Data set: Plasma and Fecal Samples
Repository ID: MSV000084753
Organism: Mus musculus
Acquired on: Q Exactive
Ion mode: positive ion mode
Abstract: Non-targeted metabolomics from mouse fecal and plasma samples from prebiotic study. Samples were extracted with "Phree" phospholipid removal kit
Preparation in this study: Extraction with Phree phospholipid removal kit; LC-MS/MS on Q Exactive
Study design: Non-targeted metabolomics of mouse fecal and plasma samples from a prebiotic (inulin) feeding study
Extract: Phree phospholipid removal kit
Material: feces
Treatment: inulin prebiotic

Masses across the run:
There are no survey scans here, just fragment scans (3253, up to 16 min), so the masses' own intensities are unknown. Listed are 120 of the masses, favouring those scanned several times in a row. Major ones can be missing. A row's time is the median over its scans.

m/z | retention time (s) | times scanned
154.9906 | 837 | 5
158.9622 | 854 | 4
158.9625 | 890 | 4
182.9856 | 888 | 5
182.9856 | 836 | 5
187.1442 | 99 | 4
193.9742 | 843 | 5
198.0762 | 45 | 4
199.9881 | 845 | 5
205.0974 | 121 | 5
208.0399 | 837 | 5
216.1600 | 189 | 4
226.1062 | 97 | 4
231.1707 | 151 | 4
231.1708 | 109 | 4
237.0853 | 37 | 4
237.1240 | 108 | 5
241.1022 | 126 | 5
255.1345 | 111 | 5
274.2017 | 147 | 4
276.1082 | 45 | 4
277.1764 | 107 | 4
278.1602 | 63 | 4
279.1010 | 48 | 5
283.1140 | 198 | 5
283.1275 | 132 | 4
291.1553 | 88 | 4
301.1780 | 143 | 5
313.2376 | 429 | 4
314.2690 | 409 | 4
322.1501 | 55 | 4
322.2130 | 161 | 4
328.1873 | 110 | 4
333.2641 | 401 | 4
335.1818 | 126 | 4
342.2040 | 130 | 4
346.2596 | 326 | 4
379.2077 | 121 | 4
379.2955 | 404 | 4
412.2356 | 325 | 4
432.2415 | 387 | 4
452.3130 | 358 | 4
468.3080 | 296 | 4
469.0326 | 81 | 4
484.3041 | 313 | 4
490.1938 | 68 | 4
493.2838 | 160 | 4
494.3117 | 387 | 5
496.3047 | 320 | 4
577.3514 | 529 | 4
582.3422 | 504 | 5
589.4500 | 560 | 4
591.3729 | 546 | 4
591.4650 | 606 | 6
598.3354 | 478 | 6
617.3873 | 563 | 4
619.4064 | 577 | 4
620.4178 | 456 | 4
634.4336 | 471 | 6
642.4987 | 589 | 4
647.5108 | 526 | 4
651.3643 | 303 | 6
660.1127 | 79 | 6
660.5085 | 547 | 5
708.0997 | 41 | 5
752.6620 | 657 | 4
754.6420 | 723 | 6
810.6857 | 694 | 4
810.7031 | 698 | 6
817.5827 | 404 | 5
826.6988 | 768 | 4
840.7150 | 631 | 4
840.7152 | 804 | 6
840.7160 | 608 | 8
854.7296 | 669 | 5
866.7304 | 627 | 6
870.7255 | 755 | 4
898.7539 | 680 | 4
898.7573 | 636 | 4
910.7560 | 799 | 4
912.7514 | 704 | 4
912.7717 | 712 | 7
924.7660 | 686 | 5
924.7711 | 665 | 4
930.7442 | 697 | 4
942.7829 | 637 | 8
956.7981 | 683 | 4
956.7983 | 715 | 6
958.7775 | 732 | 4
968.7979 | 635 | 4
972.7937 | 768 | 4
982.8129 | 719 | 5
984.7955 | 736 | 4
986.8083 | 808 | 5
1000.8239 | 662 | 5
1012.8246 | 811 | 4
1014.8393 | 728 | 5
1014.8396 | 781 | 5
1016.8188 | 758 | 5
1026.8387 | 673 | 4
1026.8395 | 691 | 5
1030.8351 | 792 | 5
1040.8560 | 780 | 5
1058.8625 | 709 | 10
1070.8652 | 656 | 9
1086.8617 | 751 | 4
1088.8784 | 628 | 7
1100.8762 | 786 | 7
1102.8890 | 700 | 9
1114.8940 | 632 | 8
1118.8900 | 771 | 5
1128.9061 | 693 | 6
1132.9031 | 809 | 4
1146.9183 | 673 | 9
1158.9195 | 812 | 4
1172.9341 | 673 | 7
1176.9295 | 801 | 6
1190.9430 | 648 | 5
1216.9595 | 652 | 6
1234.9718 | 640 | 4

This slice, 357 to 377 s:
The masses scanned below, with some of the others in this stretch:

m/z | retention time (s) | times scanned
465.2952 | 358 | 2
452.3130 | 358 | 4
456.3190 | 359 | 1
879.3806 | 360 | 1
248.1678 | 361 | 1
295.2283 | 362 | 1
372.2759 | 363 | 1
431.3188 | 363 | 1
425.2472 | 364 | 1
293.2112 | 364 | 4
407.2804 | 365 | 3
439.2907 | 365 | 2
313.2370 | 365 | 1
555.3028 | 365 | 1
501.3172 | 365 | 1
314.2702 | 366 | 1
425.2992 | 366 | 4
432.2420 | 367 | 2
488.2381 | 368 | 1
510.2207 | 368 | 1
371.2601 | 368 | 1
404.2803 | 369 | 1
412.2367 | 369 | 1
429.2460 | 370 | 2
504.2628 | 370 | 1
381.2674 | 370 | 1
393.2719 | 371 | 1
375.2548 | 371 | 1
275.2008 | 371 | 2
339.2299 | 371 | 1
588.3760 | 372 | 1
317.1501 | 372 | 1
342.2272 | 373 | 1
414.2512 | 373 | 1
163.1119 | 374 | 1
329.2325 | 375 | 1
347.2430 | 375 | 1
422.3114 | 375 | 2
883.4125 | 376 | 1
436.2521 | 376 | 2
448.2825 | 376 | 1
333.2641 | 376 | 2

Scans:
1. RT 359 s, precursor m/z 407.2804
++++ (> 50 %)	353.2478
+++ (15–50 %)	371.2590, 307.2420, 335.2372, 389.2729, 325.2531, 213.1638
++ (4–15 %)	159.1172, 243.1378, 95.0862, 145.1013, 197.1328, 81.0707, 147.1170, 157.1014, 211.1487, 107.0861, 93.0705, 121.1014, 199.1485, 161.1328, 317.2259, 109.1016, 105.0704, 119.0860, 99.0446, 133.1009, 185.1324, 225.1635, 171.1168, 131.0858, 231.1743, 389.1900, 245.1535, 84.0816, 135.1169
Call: Neutral formula C24H38O5 ([M+H]+); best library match 3-alpha-7-beta-12-keto, SMILES CC(CCC(=O)O)C1CCC2C3C(O)CC4CC(O)CCC4(C)C3CC(=O)C12C. Belongs to Lipids and lipid-like molecules > Steroids and steroid derivatives.
Fragment ions:
  m/z 371.2590 C24H35O3+ loss of 2 H2O
  m/z 353.2478 C24H33O2+ loss of 3 H2O
  m/z 335.2372 C24H31O+
  m/z 325.2531 C23H33O+
  m/z 317.2259 C24H29+
  m/z 307.2420 C23H31+
  m/z 245.1535 C16H21O2+
  m/z 231.1743 C16H23O+
  m/z 213.1638 C16H21+
  m/z 211.1487 C16H19+
  m/z 199.1485 C15H19+
  m/z 197.1328 C15H17+
  m/z 185.1324 C14H17+
  m/z 171.1168 C13H15+
  m/z 161.1328 C12H17+
  m/z 159.1172 C12H15+
  m/z 157.1014 C12H13+
  m/z 147.1170 C11H15+
  m/z 145.1013 C11H13+
  m/z 135.1169 C10H15+
  m/z 133.1009 C10H13+
  m/z 131.0858 C10H11+
  m/z 119.0860 C9H11+
  m/z 109.1016 C8H13+
  m/z 107.0861 C8H11+
  m/z 105.0704 C8H9+
  m/z 95.0862 C7H11+
  m/z 93.0705 C7H9+
  m/z 81.0707 C6H9+

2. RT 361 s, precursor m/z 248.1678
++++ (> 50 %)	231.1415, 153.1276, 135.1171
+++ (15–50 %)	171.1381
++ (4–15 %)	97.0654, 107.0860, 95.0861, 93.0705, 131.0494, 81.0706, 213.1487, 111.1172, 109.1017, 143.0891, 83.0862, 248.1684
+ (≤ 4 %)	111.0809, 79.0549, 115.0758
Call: Tentative composition C12H26NO2S+. Confidence 0.80.
Fragment ions:
  m/z 248.1684 precursor
  m/z 231.1415 C12H23O2S+ loss of NH3
  m/z 171.1381 C10H19O2+ loss of C2H7NS
  m/z 153.1276 C10H17O+
  m/z 143.0891 C8H15S+
  m/z 135.1171 C10H15+
  m/z 111.1172 C8H15+
  m/z 109.1017 C8H13+
  m/z 107.0860 C8H11+
  m/z 97.0654 C6H9O+
  m/z 95.0861 C7H11+
  m/z 93.0705 C7H9+
  m/z 83.0862 C6H11+
  m/z 81.0706 C6H9+

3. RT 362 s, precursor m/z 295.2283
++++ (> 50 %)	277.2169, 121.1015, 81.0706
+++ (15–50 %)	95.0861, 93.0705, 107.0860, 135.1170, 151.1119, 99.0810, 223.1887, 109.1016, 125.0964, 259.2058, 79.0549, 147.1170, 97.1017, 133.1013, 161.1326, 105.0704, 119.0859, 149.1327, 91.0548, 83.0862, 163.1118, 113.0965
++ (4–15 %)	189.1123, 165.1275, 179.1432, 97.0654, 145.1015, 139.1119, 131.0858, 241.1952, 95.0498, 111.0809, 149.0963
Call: Tentative composition C18H31O3+. Confidence 0.81. Likely class: Fatty Acyls.
Fragment ions:
  m/z 277.2169 C18H29O2+ loss of H2O
  m/z 259.2058 C18H27O+ loss of 2 H2O
  m/z 241.1952 C18H25+ loss of 3 H2O
  m/z 179.1432 C12H19O+
  m/z 165.1275 C11H17O+
  m/z 163.1118 C11H15O+
  m/z 161.1326 C12H17+
  m/z 151.1119 C10H15O+
  m/z 149.1327 C11H17+
  m/z 149.0963 C10H13O+
  m/z 147.1170 C11H15+
  m/z 145.1015 C11H13+
  m/z 139.1119 C9H15O+
  m/z 135.1170 C10H15+
  m/z 133.1013 C10H13+
  m/z 131.0858 C10H11+
  m/z 125.0964 C8H13O+
  m/z 119.0859 C9H11+
  m/z 113.0965 C7H13O+
  m/z 111.0809 C7H11O+
  m/z 109.1016 C8H13+
  m/z 107.0860 C8H11+
  m/z 105.0704 C8H9+
  m/z 99.0810 C6H11O+
  m/z 97.1017 C7H13+
  m/z 97.0654 C6H9O+
  m/z 95.0861 C7H11+
  m/z 95.0498 C6H7O+
  m/z 93.0705 C7H9+
  m/z 91.0548 C7H7+
  m/z 83.0862 C6H11+
  m/z 81.0706 C6H9+
  m/z 79.0549 C6H7+

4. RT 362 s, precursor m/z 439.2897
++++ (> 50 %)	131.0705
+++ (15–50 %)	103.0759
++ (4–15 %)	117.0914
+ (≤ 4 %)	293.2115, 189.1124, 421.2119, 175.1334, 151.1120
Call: C21H43O9+; most likely C21H42O9 as [M+H]+. No structure assigned. Confidence 0.86. Likely class: Organooxygen compounds.
Fragment ions:
  m/z 131.0705 C6H11O3+
  m/z 117.0914 C6H13O2+
  m/z 103.0759 C5H11O2+
Possible structures for C21H42O9 [M+H]+ (probability):
  CC(O)COC(C)COC(C)COC(C)COC(C)COC(C)COC(C)C(=O)O (in silico), p=0.15
  CC(O)COC(C)COC(C)COC(C)COC(C)COC(C)COCCC(=O)O, p=0.09
  other, p=0.76

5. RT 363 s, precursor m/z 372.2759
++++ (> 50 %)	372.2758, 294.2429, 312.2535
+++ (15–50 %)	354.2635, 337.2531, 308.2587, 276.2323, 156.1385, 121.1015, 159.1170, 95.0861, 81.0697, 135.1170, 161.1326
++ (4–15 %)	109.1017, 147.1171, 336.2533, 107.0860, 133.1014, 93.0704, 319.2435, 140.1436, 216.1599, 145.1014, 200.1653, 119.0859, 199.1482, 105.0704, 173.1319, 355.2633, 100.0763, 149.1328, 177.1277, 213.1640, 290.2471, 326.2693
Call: Tentative composition C20H38NO5+. Confidence 0.80.
Fragment ions:
  m/z 372.2758 precursor
  m/z 354.2635 C20H36NO4+ loss of H2O
  m/z 336.2533 C20H34NO3+ loss of 2 H2O
  m/z 326.2693 C19H36NO3+ loss of CH2O2
  m/z 312.2535 C18H34NO3+ loss of C2H4O2
  m/z 308.2587 C19H34NO2+ loss of CH2O2 + H2O
  m/z 294.2429 C18H32NO2+ loss of C2H6O3
  m/z 290.2471 C19H32NO+
  m/z 276.2323 C18H30NO+
  m/z 216.1599 C11H22NO3+
  m/z 200.1653 C11H22NO2+
  m/z 199.1482 C15H19+
  m/z 177.1277 C12H17O+
  m/z 173.1319 C13H17+
  m/z 161.1326 C12H17+
  m/z 159.1170 C12H15+
  m/z 156.1385 C9H18NO+
  m/z 149.1328 C11H17+
  m/z 147.1171 C11H15+
  m/z 145.1014 C11H13+
  m/z 140.1436 C9H18N+
  m/z 135.1170 C10H15+
  m/z 133.1014 C10H13+
  m/z 119.0859 C9H11+
  m/z 109.1017 C8H13+
  m/z 107.0860 C8H11+
  m/z 105.0704 C8H9+
  m/z 100.0763 C5H10NO+
  m/z 95.0861 C7H11+
  m/z 93.0704 C7H9+
  m/z 81.0697 C6H9+

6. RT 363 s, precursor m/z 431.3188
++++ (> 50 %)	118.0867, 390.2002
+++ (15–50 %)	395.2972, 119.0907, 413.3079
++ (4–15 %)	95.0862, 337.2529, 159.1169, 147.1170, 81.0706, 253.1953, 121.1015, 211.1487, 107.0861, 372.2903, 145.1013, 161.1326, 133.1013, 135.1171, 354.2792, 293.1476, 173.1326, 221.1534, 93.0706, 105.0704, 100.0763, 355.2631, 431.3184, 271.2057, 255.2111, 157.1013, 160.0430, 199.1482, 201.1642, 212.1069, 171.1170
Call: Neutral losses: H2O to 413.3079, 2 H2O to 395.2972. Low-mass fragments fit 173.1326 C13H17+, 171.1170 C13H15+, 161.1326 C12H17+, 159.1169 C12H15+, 157.1013 C12H13+, 147.1170 C11H15+, 145.1013 C11H13+, 135.1171 C10H15+, 133.1013 C10H13+, 118.0867 C5H12NO2+, 107.0861 C8H11+, 105.0704 C8H9+, 100.0763 C5H10NO+, 95.0862 C7H11+, 93.0706 C7H9+, 81.0706 C6H9+.

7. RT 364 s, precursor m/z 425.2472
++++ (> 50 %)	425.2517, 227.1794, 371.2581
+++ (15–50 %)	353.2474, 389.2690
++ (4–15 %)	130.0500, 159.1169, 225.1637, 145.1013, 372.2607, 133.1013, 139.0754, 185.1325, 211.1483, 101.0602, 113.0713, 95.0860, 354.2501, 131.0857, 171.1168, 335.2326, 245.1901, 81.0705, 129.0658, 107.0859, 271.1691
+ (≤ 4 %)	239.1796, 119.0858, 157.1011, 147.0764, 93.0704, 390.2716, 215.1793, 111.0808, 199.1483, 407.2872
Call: Low-mass fragments fit 171.1168 C13H15+, 159.1169 C12H15+, 157.1011 C12H13+, 147.0764 C5H11N2O3+, 145.1013 C11H13+, 133.1013 C10H13+, 131.0857 C10H11+, 130.0500 C5H8NO3+, 129.0658 C5H9N2O2+, 119.0858 C9H11+, 113.0713 C5H9N2O+, 111.0808 C7H11O+, 107.0859 C8H11+, 101.0602 C5H9O2+, 95.0860 C7H11+, 93.0704 C7H9+, 81.0705 C6H9+.

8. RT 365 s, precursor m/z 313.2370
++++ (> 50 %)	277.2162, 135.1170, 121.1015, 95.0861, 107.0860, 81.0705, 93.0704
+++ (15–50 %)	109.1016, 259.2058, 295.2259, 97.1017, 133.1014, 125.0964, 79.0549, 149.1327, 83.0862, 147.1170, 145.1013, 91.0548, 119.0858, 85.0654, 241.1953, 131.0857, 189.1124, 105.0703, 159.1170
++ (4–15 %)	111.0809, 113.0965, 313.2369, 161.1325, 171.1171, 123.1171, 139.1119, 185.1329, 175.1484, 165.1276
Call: The ion is C18H33O4+. Confidence 1.00.
Fragment ions:
  m/z 313.2369 precursor
  m/z 277.2162 C18H29O2+ loss of 2 H2O
  m/z 259.2058 C18H27O+ loss of 3 H2O
  m/z 241.1953 C18H25+
  m/z 189.1124 C9H17O4+
  m/z 171.1171 C13H15+
  m/z 165.1276 C11H17O+
  m/z 161.1325 C12H17+
  m/z 159.1170 C12H15+
  m/z 149.1327 C11H17+
  m/z 147.1170 C11H15+
  m/z 145.1013 C11H13+
  m/z 139.1119 C9H15O+
  m/z 135.1170 C10H15+
  m/z 133.1014 C10H13+
  m/z 131.0857 C10H11+
  m/z 125.0964 C8H13O+
  m/z 123.1171 C9H15+
  m/z 119.0858 C9H11+
  m/z 113.0965 C7H13O+
  m/z 111.0809 C7H11O+
  m/z 109.1016 C8H13+
  m/z 107.0860 C8H11+
  m/z 105.0703 C8H9+
  m/z 97.1017 C7H13+
  m/z 95.0861 C7H11+
  m/z 93.0704 C7H9+
  m/z 91.0548 C7H7+
  m/z 85.0654 C5H9O+
  m/z 83.0862 C6H11+
  m/z 81.0705 C6H9+
  m/z 79.0549 C6H7+

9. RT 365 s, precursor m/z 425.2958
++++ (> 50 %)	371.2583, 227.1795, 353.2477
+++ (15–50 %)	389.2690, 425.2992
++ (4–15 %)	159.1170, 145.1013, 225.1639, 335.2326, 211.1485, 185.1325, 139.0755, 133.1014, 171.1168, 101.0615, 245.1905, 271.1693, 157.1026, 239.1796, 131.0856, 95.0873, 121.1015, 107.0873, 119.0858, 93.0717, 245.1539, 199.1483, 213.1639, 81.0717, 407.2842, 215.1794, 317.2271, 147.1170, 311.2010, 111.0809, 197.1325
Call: Low-mass fragments fit 171.1168 C13H15+, 159.1170 C12H15+, 145.1013 C11H13+, 133.1014 C10H13+, 131.0856 C10H11+, 119.0858 C9H11+.

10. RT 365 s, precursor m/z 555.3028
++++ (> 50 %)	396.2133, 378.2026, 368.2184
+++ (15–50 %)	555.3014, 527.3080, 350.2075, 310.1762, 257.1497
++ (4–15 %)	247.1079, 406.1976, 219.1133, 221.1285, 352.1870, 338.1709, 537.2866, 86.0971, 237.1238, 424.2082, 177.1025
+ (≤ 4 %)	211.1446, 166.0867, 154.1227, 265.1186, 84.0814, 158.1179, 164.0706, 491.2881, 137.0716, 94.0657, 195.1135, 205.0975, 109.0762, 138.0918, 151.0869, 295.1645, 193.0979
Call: Neutral losses: CO to 527.3080. Low-mass fragments fit 86.0971 C5H12N+. Formula candidates: C26H43N4O9+ 0.12.

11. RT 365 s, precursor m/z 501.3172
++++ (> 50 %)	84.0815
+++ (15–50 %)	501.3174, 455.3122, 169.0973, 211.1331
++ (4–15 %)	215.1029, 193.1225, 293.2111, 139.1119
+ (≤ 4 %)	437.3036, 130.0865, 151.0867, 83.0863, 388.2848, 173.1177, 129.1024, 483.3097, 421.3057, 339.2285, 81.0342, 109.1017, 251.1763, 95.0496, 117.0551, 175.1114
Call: Formula C25H44N2O8 ([M+H]+), rings plus double bonds: 5. No structure assigned.
Fragment ions:
  m/z 501.3174 precursor
  m/z 455.3122 C24H43N2O6+ loss of CH2O2
  m/z 293.2111 C18H29O3+
  m/z 215.1029 C9H15N2O4+
  m/z 211.1331 C12H19O3+
  m/z 193.1225 C12H17O2+
  m/z 169.0973 C8H13N2O2+
  m/z 139.1119 C9H15O+
  m/z 84.0815 C5H10N+

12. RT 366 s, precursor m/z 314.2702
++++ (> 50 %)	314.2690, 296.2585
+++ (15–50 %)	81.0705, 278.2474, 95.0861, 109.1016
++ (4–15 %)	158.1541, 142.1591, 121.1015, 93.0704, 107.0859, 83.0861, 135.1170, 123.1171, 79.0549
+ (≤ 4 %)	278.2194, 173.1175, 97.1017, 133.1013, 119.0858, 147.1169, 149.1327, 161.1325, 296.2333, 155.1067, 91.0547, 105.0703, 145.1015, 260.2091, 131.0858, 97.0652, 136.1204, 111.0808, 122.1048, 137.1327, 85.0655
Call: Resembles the [M+H]+ spectrum of FA 18:2;O (m/z 297.2424); the precursor differs by +H3N. That gives C18H36NO3+. The link is tentative.
Fragment ions:
  m/z 314.2690 precursor
  m/z 296.2585 C18H34NO2+ loss of H2O
  m/z 278.2474 C18H32NO+ loss of 2 H2O
  m/z 161.1325 C12H17+
  m/z 149.1327 C11H17+
  m/z 147.1169 C11H15+
  m/z 145.1015 C11H13+
  m/z 137.1327 C10H17+
  m/z 135.1170 C10H15+
  m/z 133.1013 C10H13+
  m/z 131.0858 C10H11+
  m/z 123.1171 C9H15+
  m/z 119.0858 C9H11+
  m/z 111.0808 C7H11O+
  m/z 109.1016 C8H13+
  m/z 107.0859 C8H11+
  m/z 105.0703 C8H9+
  m/z 97.1017 C7H13+
  m/z 95.0861 C7H11+
  m/z 93.0704 C7H9+
  m/z 83.0861 C6H11+
  m/z 81.0705 C6H9+
  m/z 79.0549 C6H7+

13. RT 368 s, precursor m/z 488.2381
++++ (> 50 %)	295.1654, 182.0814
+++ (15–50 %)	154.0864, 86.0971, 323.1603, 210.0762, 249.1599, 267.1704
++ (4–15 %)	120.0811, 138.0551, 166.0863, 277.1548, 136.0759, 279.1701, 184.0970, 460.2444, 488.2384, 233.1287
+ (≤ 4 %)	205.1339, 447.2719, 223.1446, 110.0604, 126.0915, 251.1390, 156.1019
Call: Low-mass fragments fit 120.0811 C8H10N+, 86.0971 C5H12N+. Formula candidates: C25H34N3O7+ 0.21.

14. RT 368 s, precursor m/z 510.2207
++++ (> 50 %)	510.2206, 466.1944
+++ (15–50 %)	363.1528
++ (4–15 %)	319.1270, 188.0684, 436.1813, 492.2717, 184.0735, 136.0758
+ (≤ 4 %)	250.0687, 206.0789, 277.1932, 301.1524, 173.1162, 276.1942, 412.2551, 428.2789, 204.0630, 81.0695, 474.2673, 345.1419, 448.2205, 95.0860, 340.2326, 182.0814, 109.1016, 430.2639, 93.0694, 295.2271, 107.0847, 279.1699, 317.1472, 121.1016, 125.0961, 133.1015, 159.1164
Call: Tentative composition C25H33N3NaO7+. Confidence 0.54.
Fragment ions:
  m/z 510.2206 precursor
  m/z 466.1944 C23H29N3NaO6+ loss of C2H4O
  m/z 363.1528 C16H24N2NaO6+
  m/z 319.1270 C14H20N2NaO5+
  m/z 301.1524 C15H22N2NaO3+
  m/z 276.1942 C15H27NNaO2+
  m/z 206.0789 C9H13NNaO3+
  m/z 188.0684 C9H11NNaO2+
  m/z 136.0758 C8H10NO+

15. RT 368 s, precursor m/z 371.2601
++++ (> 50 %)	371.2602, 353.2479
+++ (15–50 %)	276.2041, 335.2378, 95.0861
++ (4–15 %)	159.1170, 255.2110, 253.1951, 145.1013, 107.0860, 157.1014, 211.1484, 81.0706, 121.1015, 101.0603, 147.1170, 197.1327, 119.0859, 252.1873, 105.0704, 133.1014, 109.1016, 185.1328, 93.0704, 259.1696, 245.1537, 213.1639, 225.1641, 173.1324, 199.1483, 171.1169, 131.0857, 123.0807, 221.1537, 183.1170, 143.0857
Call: The ion is C24H35O3+. Confidence 1.00. Likely class: Steroids and steroid derivatives.
Fragment ions:
  m/z 371.2602 precursor
  m/z 353.2479 C24H33O2+ loss of H2O
  m/z 335.2378 C24H31O+ loss of 2 H2O
  m/z 259.1696 C17H23O2+
  m/z 255.2110 C19H27+
  m/z 253.1951 C19H25+
  m/z 252.1873 C19H24+•
  m/z 245.1537 C16H21O2+
  m/z 225.1641 C17H21+
  m/z 221.1537 C14H21O2+
  m/z 213.1639 C16H21+
  m/z 211.1484 C16H19+
  m/z 199.1483 C15H19+
  m/z 197.1327 C15H17+
  m/z 185.1328 C14H17+
  m/z 183.1170 C14H15+
  m/z 173.1324 C13H17+
  m/z 171.1169 C13H15+
  m/z 159.1170 C12H15+
  m/z 157.1014 C12H13+
  m/z 147.1170 C11H15+
  m/z 145.1013 C11H13+
  m/z 143.0857 C11H11+
  m/z 133.1014 C10H13+
  m/z 131.0857 C10H11+
  m/z 123.0807 C8H11O+
  m/z 119.0859 C9H11+
  m/z 109.1016 C8H13+
  m/z 107.0860 C8H11+
  m/z 105.0704 C8H9+
  m/z 101.0603 C5H9O2+
  m/z 95.0861 C7H11+
  m/z 93.0704 C7H9+
  m/z 81.0706 C6H9+

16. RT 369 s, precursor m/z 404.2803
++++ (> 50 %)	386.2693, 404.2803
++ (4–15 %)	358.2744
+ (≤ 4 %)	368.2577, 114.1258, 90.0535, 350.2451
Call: The ion is C24H38NO4+. Confidence 1.00.
Fragment ions:
  m/z 404.2803 precursor
  m/z 386.2693 C24H36NO3+ loss of H2O
  m/z 358.2744 C23H36NO2+ loss of CH2O2

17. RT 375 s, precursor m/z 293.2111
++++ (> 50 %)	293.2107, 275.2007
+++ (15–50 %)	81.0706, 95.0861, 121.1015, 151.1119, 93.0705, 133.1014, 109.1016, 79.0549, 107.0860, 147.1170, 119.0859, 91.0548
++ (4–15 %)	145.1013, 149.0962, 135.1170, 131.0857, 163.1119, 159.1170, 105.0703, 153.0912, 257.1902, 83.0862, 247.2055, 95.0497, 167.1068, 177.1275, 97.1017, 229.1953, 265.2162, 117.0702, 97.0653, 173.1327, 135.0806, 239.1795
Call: The ion is C18H29O3+. Confidence 1.00. Likely class: Fatty Acyls.
Fragment ions:
  m/z 293.2107 precursor
  m/z 275.2007 C18H27O2+ loss of H2O
  m/z 265.2162 C17H29O2+ loss of CO
  m/z 257.1902 C18H25O+ loss of 2 H2O
  m/z 247.2055 C17H27O+ loss of CH2O2
  m/z 239.1795 C18H23+ loss of 3 H2O
  m/z 229.1953 C17H25+ loss of CH2O2 + H2O
  m/z 177.1275 C12H17O+
  m/z 173.1327 C13H17+
  m/z 167.1068 C10H15O2+
  m/z 163.1119 C11H15O+
  m/z 159.1170 C12H15+
  m/z 153.0912 C9H13O2+
  m/z 151.1119 C10H15O+
  m/z 149.0962 C10H13O+
  m/z 147.1170 C11H15+
  m/z 145.1013 C11H13+
  m/z 135.1170 C10H15+
  m/z 135.0806 C9H11O+
  m/z 133.1014 C10H13+
  m/z 131.0857 C10H11+
  m/z 119.0859 C9H11+
  m/z 117.0702 C9H9+
  m/z 109.1016 C8H13+
  m/z 107.0860 C8H11+
  m/z 105.0703 C8H9+
  m/z 97.1017 C7H13+
  m/z 97.0653 C6H9O+
  m/z 95.0861 C7H11+
  m/z 95.0497 C6H7O+
  m/z 93.0705 C7H9+
  m/z 91.0548 C7H7+
  m/z 83.0862 C6H11+
  m/z 81.0706 C6H9+
  m/z 79.0549 C6H7+

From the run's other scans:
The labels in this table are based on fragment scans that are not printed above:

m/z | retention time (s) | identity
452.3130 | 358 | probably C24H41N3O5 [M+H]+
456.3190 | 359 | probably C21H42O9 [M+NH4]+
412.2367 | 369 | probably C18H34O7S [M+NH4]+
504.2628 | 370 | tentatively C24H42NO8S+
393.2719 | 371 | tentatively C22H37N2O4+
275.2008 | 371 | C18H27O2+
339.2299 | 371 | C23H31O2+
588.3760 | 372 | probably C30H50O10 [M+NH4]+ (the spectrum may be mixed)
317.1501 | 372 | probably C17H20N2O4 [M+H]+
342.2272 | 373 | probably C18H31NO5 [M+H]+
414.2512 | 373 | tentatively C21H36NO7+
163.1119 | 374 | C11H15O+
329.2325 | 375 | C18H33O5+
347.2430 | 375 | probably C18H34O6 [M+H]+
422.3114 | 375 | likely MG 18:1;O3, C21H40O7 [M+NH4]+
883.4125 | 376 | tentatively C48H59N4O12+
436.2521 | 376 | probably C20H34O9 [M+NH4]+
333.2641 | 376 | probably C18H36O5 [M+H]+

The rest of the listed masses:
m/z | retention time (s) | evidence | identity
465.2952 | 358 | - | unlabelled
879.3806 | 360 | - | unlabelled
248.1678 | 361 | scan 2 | tentatively C12H26NO2S+
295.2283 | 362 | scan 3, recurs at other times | tentatively C18H31O3+ (perhaps background, or a peak's tail)
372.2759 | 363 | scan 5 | tentatively C20H38NO5+
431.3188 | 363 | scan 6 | unlabelled
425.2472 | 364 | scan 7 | unlabelled
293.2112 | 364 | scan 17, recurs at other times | C18H29O3+ (perhaps background, or a peak's tail)
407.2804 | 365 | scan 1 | putatively 3-alpha-7-beta-12-keto, C24H38O5 [M+H]+
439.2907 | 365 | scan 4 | probably C21H42O9 [M+H]+
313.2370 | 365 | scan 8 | C18H33O4+
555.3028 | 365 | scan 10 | unlabelled
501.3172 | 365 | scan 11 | probably C25H44N2O8 [M+H]+
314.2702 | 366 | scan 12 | C18H36NO3+
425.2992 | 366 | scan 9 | unlabelled
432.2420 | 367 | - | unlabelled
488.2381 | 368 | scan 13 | unlabelled
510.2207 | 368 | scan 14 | tentatively C25H33N3NaO7+
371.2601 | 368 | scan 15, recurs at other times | C24H35O3+ (perhaps background, or a peak's tail)
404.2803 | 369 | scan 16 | C24H38NO4+
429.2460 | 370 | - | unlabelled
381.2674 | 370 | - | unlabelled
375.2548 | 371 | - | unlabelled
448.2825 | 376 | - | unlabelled